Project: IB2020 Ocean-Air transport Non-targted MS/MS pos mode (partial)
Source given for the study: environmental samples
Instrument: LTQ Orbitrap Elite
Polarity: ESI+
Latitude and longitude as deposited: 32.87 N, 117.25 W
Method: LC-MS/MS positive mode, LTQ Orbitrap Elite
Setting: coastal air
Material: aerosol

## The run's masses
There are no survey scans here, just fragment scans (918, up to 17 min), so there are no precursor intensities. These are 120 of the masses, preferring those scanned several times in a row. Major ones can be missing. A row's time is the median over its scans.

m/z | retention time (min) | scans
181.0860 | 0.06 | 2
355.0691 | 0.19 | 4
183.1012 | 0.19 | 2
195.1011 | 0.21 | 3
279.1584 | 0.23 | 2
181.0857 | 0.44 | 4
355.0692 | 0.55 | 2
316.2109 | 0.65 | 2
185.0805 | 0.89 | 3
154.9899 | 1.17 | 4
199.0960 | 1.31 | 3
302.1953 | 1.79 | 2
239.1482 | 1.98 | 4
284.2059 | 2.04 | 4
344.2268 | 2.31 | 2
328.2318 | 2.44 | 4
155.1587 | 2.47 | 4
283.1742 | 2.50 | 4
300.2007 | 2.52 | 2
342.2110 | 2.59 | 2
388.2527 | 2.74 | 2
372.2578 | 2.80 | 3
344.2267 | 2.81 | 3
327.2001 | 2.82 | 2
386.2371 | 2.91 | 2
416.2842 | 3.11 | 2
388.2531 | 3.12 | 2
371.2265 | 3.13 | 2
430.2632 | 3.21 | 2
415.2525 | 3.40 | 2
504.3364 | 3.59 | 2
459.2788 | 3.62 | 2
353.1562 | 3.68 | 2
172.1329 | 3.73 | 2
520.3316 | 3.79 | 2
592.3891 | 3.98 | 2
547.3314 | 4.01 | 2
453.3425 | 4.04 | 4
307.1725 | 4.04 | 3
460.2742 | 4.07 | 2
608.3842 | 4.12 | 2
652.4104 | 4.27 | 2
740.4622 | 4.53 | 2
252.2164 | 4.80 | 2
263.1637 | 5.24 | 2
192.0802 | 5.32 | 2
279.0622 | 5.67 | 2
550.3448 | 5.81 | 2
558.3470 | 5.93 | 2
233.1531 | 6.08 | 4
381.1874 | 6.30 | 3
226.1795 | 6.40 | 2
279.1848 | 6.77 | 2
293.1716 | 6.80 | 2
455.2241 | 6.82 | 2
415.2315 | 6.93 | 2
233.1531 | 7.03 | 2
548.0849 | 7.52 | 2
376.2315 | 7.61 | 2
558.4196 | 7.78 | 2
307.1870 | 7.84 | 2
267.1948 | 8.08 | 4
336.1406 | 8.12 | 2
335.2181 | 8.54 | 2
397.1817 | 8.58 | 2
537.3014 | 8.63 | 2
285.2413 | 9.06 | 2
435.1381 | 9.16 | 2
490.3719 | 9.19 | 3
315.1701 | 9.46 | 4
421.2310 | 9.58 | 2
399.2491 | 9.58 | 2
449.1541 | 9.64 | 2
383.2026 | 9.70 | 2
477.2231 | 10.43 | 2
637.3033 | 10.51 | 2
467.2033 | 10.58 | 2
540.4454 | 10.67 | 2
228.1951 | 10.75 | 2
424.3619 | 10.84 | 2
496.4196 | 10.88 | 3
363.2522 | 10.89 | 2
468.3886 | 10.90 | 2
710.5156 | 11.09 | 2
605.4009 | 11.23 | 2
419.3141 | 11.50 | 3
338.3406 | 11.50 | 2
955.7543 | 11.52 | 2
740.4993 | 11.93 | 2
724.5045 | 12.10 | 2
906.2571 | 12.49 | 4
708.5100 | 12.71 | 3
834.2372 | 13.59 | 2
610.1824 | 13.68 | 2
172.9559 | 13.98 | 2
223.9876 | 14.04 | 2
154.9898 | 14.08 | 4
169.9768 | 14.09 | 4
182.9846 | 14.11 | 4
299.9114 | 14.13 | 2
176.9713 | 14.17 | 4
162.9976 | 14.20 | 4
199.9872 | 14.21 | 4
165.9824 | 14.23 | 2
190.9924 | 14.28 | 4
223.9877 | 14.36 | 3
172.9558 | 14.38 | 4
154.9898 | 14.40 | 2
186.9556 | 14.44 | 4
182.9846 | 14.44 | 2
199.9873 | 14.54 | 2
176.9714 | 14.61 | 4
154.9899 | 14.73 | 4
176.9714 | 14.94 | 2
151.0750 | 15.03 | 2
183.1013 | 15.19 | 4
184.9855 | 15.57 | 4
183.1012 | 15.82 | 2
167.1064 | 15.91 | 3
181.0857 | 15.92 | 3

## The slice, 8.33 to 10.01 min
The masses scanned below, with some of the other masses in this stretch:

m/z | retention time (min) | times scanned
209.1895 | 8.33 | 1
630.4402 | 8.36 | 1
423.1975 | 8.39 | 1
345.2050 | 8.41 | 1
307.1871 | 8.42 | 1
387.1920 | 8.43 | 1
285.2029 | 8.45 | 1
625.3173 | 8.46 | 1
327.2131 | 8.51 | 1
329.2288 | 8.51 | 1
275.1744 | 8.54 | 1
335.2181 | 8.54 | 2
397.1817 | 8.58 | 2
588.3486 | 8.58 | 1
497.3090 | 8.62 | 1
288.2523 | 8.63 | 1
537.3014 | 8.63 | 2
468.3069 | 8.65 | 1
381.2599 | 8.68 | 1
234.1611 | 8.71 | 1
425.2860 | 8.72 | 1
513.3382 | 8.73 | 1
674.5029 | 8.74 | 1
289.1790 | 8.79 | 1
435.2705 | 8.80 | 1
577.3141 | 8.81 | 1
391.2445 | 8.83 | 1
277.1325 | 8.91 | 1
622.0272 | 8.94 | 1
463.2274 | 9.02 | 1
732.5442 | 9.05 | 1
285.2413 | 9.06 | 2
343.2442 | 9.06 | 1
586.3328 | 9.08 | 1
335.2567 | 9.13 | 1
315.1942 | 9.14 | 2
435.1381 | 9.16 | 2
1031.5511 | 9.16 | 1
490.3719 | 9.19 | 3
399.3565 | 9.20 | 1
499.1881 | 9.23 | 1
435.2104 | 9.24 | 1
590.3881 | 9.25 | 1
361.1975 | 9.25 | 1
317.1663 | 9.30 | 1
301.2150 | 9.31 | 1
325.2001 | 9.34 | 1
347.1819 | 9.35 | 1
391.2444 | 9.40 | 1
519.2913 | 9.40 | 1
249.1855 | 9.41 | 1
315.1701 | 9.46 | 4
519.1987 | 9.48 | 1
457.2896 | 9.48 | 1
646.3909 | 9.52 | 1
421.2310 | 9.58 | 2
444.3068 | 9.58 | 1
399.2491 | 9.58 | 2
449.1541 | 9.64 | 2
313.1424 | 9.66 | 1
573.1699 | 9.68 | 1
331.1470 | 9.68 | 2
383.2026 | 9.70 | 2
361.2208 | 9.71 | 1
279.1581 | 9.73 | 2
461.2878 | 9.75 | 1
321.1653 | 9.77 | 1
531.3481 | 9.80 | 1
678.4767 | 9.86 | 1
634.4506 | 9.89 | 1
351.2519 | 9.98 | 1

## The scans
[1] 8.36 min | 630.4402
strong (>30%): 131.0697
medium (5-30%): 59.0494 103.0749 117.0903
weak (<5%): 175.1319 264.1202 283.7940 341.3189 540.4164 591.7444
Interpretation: Likely formula C30H60O12 ([M+NH4]+, ion C30H64NO12+).
Fragment ions:
m/z 131.0697 C6H11O3+
m/z 117.0903 C6H13O2+
m/z 103.0749 C5H11O2+
m/z 59.0494 C3H7O+
Candidates for C30H60O12 [M+NH4]+, with the chance of each:
CC(O)COC(C)COC(C)COC(C)COC(C)COC(C)COC(C)COC(C)COC(C)COC(C)C(=O)O (in silico) (0.11)
CC(O)COC(C)COC(C)COC(C)COC(C)COC(C)COC(C)COC(C)COC(C)COCCC(=O)O (0.04)
not listed (0.85)

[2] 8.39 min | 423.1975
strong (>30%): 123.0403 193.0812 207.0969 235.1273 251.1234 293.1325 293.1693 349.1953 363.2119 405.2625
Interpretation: Tentative composition C20H32NaO8+. This scan alone may not settle the call.

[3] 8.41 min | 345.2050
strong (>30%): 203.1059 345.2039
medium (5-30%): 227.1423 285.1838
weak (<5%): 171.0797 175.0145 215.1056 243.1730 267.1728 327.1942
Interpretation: Likely formula C21H28O4 ([M+H]+, ion C21H29O4+). Likely class: Prenol lipids.
Fragment ions:
m/z 345.2039 C21H29O4+ (precursor)
m/z 285.1838 C19H25O2+
m/z 227.1423 C16H19O+
m/z 203.1059 C13H15O2+
Candidates for C21H28O4 [M+H]+, with the chance of each:
Methyl 15-hydroxy-7-oxodehydroabietate, COC(=O)C1(C)CCCC2(C)c3ccc(C(C)(C)O)cc3C(=O)CC12 (0.38)
COC(=O)C1(C)CCCC2(C)c3cc(OC)c(C(C)=O)cc3CCC12 (0.27)
COC(=O)C1(C)CCCC2(C)c3cc(O)c(C(C)C)cc3C(=O)CC12 (0.05)
not listed (0.30)

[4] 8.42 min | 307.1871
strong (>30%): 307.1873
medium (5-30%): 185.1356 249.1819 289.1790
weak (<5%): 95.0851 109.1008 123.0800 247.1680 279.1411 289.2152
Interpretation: By mass alone: 123.0800 C8H11O+, 109.1008 C8H13+, 95.0851 C7H11+. Formula: undetermined. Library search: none.

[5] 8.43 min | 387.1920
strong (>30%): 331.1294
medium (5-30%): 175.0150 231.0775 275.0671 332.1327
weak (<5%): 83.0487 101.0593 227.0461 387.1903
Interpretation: Losses from the precursor: C4H8 to 331.1294. Ranked ion formulas (unconfirmed): C19H32O6P+ 0.47. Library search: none.

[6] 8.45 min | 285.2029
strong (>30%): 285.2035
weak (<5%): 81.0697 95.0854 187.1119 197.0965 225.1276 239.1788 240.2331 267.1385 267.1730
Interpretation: By mass alone: 81.0697 C6H9+. Formula: undetermined. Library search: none.

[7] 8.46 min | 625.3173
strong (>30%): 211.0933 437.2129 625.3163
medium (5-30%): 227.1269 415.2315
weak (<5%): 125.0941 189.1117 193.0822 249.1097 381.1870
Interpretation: Tentative composition C30H50NaO12+.
Fragment ions:
m/z 625.3163 C30H50NaO12+ (precursor)
m/z 437.2129 C21H34NaO8+
m/z 415.2315 C21H35O8+
m/z 227.1269 C12H19O4+
m/z 211.0933 C9H16NaO4+

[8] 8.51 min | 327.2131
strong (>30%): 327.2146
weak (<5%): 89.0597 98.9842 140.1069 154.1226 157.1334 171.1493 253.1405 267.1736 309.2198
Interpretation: By mass alone: 89.0597 C4H9O2+. Often a marker: 89.0597 (polyethylene glycol unit); isomers are possible. Formula: undetermined. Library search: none.

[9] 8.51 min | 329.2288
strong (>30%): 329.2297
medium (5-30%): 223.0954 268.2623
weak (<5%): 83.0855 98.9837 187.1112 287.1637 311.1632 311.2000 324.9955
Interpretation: The ion is C16H34NaO5+. Another ion of the same compound would help confirm this.

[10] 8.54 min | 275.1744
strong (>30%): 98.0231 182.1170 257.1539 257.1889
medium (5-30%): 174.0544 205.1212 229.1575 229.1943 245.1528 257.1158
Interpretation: Likely formula C16H22N2O2 ([M+H]+, ion C16H23N2O2+). This scan alone may not settle the call.
Fragment ions:
m/z 205.1212 C13H17O2+
m/z 182.1170 C10H16NO2+
m/z 174.0544 C10H8NO2+
m/z 98.0231 C4H4NO2+

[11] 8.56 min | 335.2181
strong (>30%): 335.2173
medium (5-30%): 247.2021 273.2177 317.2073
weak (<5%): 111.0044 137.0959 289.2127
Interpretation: Likely formula C18H32O4 ([M+Na]+, ion C18H32NaO4+).
Fragment ions:
m/z 335.2173 C18H32NaO4+ (precursor)
m/z 317.2073 C18H30NaO3+
m/z 289.2127 C17H30NaO2+
m/z 273.2177 C17H30NaO+
m/z 247.2021 C15H28NaO+
m/z 111.0044 C3H4NaO3+

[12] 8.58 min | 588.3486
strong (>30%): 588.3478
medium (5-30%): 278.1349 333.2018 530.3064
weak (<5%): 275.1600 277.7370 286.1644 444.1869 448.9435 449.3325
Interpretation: Tentative composition C31H51NNaO8+.
Fragment ions:
m/z 588.3478 C31H51NNaO8+ (precursor)
m/z 530.3064 C28H45NNaO7+
m/z 333.2018 C18H30NaO4+
m/z 286.1644 C14H24NO5+
m/z 278.1349 C13H21NNaO4+
m/z 275.1600 C15H24NaO3+

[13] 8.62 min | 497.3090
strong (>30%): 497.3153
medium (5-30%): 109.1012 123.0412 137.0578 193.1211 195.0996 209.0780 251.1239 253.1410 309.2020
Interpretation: By mass alone: 109.1012 C8H13+. Formula: undetermined. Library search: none.

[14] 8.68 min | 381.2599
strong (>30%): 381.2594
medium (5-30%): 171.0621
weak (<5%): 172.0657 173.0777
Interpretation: Tentative composition C20H38NaO5+.
Fragment ions:
m/z 381.2594 C20H38NaO5+ (precursor)
m/z 173.0777 C6H14NaO4+
m/z 171.0621 C6H12NaO4+

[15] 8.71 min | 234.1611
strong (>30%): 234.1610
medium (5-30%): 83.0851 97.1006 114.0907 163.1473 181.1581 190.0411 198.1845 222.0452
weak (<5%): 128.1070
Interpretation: Tentative composition C12H25ClNO+.
Fragment ions:
m/z 234.1610 C12H25ClNO+ (precursor)
m/z 198.1845 C12H24NO+
m/z 128.1070 C7H14NO+
m/z 114.0907 C6H12NO+
m/z 97.1006 C7H13+
m/z 83.0851 C6H11+

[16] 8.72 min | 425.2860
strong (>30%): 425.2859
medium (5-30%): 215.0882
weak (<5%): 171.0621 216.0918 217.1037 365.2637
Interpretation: Likely formula C22H42O6 ([M+Na]+, ion C22H42NaO6+).
Fragment ions:
m/z 425.2859 C22H42NaO6+ (precursor)
m/z 217.1037 C8H18NaO5+
m/z 215.0882 C8H16NaO5+
m/z 171.0621 C6H12NaO4+

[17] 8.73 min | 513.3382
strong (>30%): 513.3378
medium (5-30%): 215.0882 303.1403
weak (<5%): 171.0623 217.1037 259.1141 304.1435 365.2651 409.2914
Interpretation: Likely formula C26H50O8 ([M+Na]+, ion C26H50NaO8+).
Fragment ions:
m/z 513.3378 C26H50NaO8+ (precursor)
m/z 409.2914 C22H42NaO5+
m/z 365.2651 C20H38NaO4+
m/z 303.1403 C12H24NaO7+
m/z 259.1141 C10H20NaO6+
m/z 217.1037 C8H18NaO5+
m/z 215.0882 C8H16NaO5+
m/z 171.0623 C6H12NaO4+

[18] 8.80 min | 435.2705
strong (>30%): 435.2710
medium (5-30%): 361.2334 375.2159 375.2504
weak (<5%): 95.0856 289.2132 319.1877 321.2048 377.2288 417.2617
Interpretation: Tentative composition C23H40NaO6+.
Fragment ions:
m/z 435.2710 C23H40NaO6+ (precursor)
m/z 377.2288 C20H34NaO5+
m/z 375.2504 C23H35O4+
m/z 361.2334 C20H34NaO4+
m/z 321.2048 C19H29O4+
m/z 289.2132 C17H30NaO2+
m/z 95.0856 C7H11+

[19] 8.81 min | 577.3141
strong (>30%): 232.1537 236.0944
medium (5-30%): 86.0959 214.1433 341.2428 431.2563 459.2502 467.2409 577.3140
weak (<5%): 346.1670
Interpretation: Losses from the precursor: C6H10O4 to 431.2563. By mass alone: 86.0959 C5H12N+. Often a marker: 86.0959 (leucine or isoleucine immonium); isomers are possible. Formula: undetermined. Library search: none.

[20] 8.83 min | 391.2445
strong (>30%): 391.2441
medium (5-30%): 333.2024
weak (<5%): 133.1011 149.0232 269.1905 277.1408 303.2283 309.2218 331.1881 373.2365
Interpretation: Likely formula C21H36O5 ([M+Na]+, ion C21H36NaO5+).
Fragment ions:
m/z 391.2441 C21H36NaO5+ (precursor)
m/z 333.2024 C18H30NaO4+
m/z 303.2283 C18H32NaO2+
m/z 277.1408 C14H22NaO4+
m/z 149.0232 C8H5O3+
m/z 133.1011 C10H13+
Candidates for C21H36O5 [M+Na]+, with the chance of each:
Carboprost, CCCCCC(C)(O)C=CC1C(O)CC(O)C1CC=CCCCC(=O)O (0.35)
Beta-Cortol, CC12CCC(O)CC1CCC1C2C(O)CC2(C)C1CCC2(O)C(O)CO (0.04)
not listed (0.61)

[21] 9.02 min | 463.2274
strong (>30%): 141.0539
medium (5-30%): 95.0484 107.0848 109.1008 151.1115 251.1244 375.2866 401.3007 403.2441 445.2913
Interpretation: By mass alone: 151.1115 C10H15O+, 141.0539 C7H9O3+, 109.1008 C8H13+, 107.0848 C8H11+, 95.0484 C6H7O+. Formula: undetermined. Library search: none.

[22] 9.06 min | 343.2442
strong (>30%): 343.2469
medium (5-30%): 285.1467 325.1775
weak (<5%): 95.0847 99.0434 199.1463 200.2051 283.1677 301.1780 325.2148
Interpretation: By mass alone: 99.0434 C5H7O2+, 95.0847 C7H11+. Formula: undetermined. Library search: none.

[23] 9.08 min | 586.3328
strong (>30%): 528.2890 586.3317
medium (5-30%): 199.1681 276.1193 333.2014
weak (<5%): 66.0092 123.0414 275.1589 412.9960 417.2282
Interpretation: Likely formula C31H49NO8 ([M+Na]+, ion C31H49NNaO8+).

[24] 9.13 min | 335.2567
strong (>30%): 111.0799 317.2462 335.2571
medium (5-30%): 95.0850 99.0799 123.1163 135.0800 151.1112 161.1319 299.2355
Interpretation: Likely formula C21H34O3 ([M+H]+, ion C21H35O3+).
Fragment ions:
m/z 335.2571 C21H35O3+ (precursor)
m/z 317.2462 C21H33O2+
m/z 299.2355 C21H31O+
m/z 161.1319 C12H17+
m/z 151.1112 C10H15O+
m/z 135.0800 C9H11O+
m/z 123.1163 C9H15+
m/z 111.0799 C7H11O+
m/z 99.0799 C6H11O+
m/z 95.0850 C7H11+

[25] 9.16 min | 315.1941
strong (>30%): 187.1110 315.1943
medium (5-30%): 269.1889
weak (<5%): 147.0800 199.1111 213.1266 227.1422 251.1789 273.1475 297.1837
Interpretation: Level 2: 1,4a-dimethyl-9-oxo-7-propan-2-yl-3,4,10,10a-tetrahydro-2H-phenanthrene-1-carboxylic acid | C20H26O3 | [M+H]+ | CC(C)c1ccc2c(c1)C(=O)CC1C(C)(C(=O)O)CCCC21C.
Fragment ions:
m/z 315.1943 C20H27O3+ (precursor)
m/z 273.1475 C17H21O3+
m/z 269.1889 C19H25O+
m/z 251.1789 C19H23+
m/z 227.1422 C16H19O+
m/z 213.1266 C15H17O+
m/z 199.1111 C14H15O+
m/z 187.1110 C13H15O+
m/z 147.0800 C10H11O+

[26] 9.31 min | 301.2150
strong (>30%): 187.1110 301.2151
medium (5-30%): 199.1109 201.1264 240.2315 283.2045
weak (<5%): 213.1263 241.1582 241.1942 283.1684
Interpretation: The ion is C20H29O2+.
Fragment ions:
m/z 301.2151 C20H29O2+ (precursor)
m/z 283.2045 C20H27O+
m/z 241.1942 C18H25+
m/z 241.1582 C17H21O+
m/z 213.1263 C15H17O+
m/z 201.1264 C14H17O+
m/z 199.1109 C14H15O+
m/z 187.1110 C13H15O+

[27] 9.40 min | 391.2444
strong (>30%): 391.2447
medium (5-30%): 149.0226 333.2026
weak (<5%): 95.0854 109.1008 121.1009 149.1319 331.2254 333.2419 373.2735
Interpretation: Tentative composition C21H36NaO5+.
Fragment ions:
m/z 391.2447 C21H36NaO5+ (precursor)
m/z 333.2419 C21H33O3+
m/z 333.2026 C18H30NaO4+
m/z 331.2254 C21H31O3+
m/z 149.1319 C11H17+
m/z 149.0226 C8H5O3+
m/z 121.1009 C9H13+
m/z 109.1008 C8H13+
m/z 95.0854 C7H11+

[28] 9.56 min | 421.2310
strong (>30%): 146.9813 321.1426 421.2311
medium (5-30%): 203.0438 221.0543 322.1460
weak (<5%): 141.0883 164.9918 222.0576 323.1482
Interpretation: Likely formula C18H39O7P ([M+Na]+, ion C18H39NaO7P+). Likely class: Organic phosphoric acids and derivatives.
Fragment ions:
m/z 421.2311 C18H39NaO7P+ (precursor)
m/z 321.1426 C12H27NaO6P+
m/z 221.0543 C6H15NaO5P+
m/z 203.0438 C6H13NaO4P+
m/z 146.9813 C2H5NaO4P+
Candidates for C18H39O7P [M+Na]+, with the chance of each:
Tri(butoxyethyl)phosphate, CCCCOCCOP(=O)(OCCOCCCC)OCCOCCCC (0.17)
not listed (0.83)

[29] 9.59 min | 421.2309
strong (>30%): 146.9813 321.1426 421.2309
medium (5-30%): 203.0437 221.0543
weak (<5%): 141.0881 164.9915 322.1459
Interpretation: Level 3: related to the [M+Na]+ ion of a known compound, CCCCOCCOP(=O)(OCCOCCCC)OCCOCCC(C)O, with -O (-15.9949 Da). Formula C18H39O7P, [M+Na]+. Likely change: one oxygen fewer (a deoxy form). The scaffold is a hypothesis.
Fragment ions:
m/z 421.2309 C18H39NaO7P+ (precursor)
m/z 321.1426 C12H27NaO6P+
m/z 221.0543 C6H15NaO5P+
m/z 203.0437 C6H13NaO4P+
m/z 164.9915 C2H7NaO5P+
m/z 146.9813 C2H5NaO4P+
m/z 141.0881 C6H14NaO2+

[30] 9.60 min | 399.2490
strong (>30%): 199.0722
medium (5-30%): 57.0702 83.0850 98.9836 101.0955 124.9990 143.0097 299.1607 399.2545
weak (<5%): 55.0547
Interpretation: Comes out with scan 28, and together they fit one molecule, C18H39O7P, as [M+Na]+ there and [M+H]+ here. [M+H]+ of Tri(butoxyethyl)phosphate (C18H39O7P); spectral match. CCCCOCCOP(=O)(OCCOCCCC)OCCOCCCC. (Organic acids and derivatives / Organic phosphoric acids and derivatives).
Fragment ions:
m/z 299.1607 C12H28O6P+
m/z 199.0722 C6H16O5P+
m/z 143.0097 C2H8O5P+
m/z 124.9990 C2H6O4P+
m/z 101.0955 C6H13O+
m/z 98.9836 H4O4P+
m/z 83.0850 C6H11+
m/z 57.0702 C4H9+

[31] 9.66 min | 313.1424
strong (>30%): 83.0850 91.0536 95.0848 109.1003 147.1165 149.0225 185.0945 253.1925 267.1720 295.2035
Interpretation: Likely formula C19H20O4 ([M+H]+, ion C19H21O4+).
Fragment ions:
m/z 185.0945 C13H13O+
m/z 149.0225 C8H5O3+
m/z 147.1165 C11H15+
m/z 109.1003 C8H13+
m/z 95.0848 C7H11+
m/z 91.0536 C7H7+
m/z 83.0850 C6H11+
Candidates for C19H20O4 [M+H]+, with the chance of each:
Benzyl butyl phthalate, CCCCOC(=O)c1ccccc1C(=O)OCc1ccccc1 (0.35)
not listed (0.65)

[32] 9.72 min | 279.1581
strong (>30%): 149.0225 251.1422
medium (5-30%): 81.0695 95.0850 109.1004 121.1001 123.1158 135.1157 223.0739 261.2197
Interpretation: The ion is C16H23O4+. Likely class: Benzene and substituted derivatives.
Fragment ions:
m/z 149.0225 C8H5O3+
m/z 135.1157 C10H15+
m/z 123.1158 C9H15+
m/z 121.1001 C9H13+
m/z 109.1004 C8H13+
m/z 95.0850 C7H11+
m/z 81.0695 C6H9+

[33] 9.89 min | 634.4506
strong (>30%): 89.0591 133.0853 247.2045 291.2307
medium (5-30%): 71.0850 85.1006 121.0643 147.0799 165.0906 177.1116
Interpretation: Nonoxynol-9, C33H60O10, [M+NH4]+, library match (level 2). SMILES CCCCCCCCCc1ccc(OCCOCCOCCOCCOCCOCCOCCOCCOCCO)cc1.
Fragment ions:
m/z 291.2307 C19H31O2+
m/z 247.2045 C17H27O+
m/z 177.1116 C8H17O4+
m/z 165.0906 C10H13O2+
m/z 147.0799 C10H11O+
m/z 133.0853 C6H13O3+
m/z 121.0643 C8H9O+
m/z 89.0591 C4H9O2+
m/z 85.1006 C6H13+
m/z 71.0850 C5H11+

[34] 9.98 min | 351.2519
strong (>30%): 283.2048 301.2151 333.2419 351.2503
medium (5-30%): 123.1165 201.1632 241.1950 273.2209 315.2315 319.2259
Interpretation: The ion is C21H35O4+.
Fragment ions:
m/z 351.2503 C21H35O4+ (precursor)
m/z 333.2419 C21H33O3+
m/z 319.2259 C20H31O3+
m/z 315.2315 C21H31O2+
m/z 301.2151 C20H29O2+
m/z 283.2048 C20H27O+
m/z 273.2209 C19H29O+
m/z 241.1950 C18H25+
m/z 201.1632 C15H21+
m/z 123.1165 C9H15+

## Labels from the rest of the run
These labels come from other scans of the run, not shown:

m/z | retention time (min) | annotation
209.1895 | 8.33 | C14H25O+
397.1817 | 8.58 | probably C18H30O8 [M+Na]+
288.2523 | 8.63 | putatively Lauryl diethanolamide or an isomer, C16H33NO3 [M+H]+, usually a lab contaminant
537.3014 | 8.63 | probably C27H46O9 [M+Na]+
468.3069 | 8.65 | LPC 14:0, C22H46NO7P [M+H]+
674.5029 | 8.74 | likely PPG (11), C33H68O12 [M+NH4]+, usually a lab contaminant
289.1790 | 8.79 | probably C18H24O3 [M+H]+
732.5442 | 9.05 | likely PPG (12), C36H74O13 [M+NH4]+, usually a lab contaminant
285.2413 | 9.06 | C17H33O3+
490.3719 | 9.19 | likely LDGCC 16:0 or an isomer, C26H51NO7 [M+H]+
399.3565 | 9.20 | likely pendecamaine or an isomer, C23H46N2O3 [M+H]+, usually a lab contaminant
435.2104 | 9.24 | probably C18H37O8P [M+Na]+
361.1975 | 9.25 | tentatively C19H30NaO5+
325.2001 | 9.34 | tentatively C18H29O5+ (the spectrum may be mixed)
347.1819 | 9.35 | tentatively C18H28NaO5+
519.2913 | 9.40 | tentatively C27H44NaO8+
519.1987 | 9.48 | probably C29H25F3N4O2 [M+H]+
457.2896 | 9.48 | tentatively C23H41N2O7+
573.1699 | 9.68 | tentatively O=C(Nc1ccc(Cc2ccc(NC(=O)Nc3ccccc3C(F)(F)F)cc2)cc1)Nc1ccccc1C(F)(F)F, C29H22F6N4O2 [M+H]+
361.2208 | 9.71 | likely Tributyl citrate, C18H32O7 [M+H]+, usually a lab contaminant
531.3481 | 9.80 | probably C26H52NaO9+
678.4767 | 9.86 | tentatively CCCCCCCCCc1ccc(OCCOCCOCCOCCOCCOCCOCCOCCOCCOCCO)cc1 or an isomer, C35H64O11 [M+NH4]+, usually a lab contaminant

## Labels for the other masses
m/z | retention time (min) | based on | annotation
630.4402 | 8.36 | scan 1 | probably C30H60O12 [M+NH4]+
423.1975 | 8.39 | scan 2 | tentatively C20H32NaO8+
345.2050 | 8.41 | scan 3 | probably C21H28O4 [M+H]+
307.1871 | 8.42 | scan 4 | unknown
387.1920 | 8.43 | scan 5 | unknown
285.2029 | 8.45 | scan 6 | unknown
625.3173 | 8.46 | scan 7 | tentatively C30H50NaO12+
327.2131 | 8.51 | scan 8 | unknown
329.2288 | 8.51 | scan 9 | probably C16H34NaO5+
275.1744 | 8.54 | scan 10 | probably C16H22N2O2 [M+H]+
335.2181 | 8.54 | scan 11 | probably C18H32O4 [M+Na]+
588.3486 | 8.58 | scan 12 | tentatively C31H51NNaO8+
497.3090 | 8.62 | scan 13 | unknown
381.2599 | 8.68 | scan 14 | tentatively C20H38NaO5+
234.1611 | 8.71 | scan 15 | tentatively C12H25ClNO+
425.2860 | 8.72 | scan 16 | probably C22H42O6 [M+Na]+
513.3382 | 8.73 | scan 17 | probably C26H50O8 [M+Na]+
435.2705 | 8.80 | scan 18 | tentatively C23H40NaO6+
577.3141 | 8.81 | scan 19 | unknown
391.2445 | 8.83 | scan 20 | probably C21H36O5 [M+Na]+
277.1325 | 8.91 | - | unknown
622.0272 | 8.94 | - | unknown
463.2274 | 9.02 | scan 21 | unknown
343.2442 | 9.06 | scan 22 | unknown
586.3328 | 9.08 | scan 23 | probably C31H49NO8 [M+Na]+
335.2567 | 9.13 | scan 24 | probably C21H34O3 [M+H]+
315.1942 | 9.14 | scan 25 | putatively 1,4a-dimethyl-9-oxo-7-propan-2-yl-3,4,10,10a-tetrahydro-2H-phenanthrene-1-carboxylic acid, C20H26O3 [M+H]+
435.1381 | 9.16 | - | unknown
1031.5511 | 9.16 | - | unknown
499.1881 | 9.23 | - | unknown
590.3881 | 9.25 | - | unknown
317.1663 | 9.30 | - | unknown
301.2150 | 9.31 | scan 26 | C20H29O2+
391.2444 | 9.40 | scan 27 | tentatively C21H36NaO5+
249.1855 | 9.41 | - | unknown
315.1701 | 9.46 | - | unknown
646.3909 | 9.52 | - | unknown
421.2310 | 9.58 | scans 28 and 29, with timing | probably [M+Na]+ of the molecule that gives 399.2491 (putatively Tri(butoxyethyl)phosphate), usually a lab contaminant
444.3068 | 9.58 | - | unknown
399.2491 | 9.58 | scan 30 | putatively Tri(butoxyethyl)phosphate, C18H39O7P [M+H]+, usually a lab contaminant
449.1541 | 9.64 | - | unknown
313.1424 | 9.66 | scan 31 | probably C19H20O4 [M+H]+
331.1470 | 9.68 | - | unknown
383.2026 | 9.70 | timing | probably [M+Na]+ of the molecule that gives 361.2208 (likely Tributyl citrate), usually a lab contaminant
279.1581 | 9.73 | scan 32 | C16H23O4+
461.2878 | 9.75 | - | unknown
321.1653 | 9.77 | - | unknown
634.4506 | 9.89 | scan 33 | putatively Nonoxynol-9, C33H60O10 [M+NH4]+, usually a lab contaminant
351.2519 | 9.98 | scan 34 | C21H35O4+

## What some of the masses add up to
- At 9.58 min, 2 masses probably come from one molecule, putatively Tri(butoxyethyl)phosphate (C18H39O7P), usually a lab contaminant: 399.2491 [M+H]+ and 421.2310 [M+Na]+.
- At 9.71 min, 2 masses probably come from one molecule, likely Tributyl citrate (C18H32O7), usually a lab contaminant: 361.2208 [M+H]+ and 383.2026 [M+Na]+.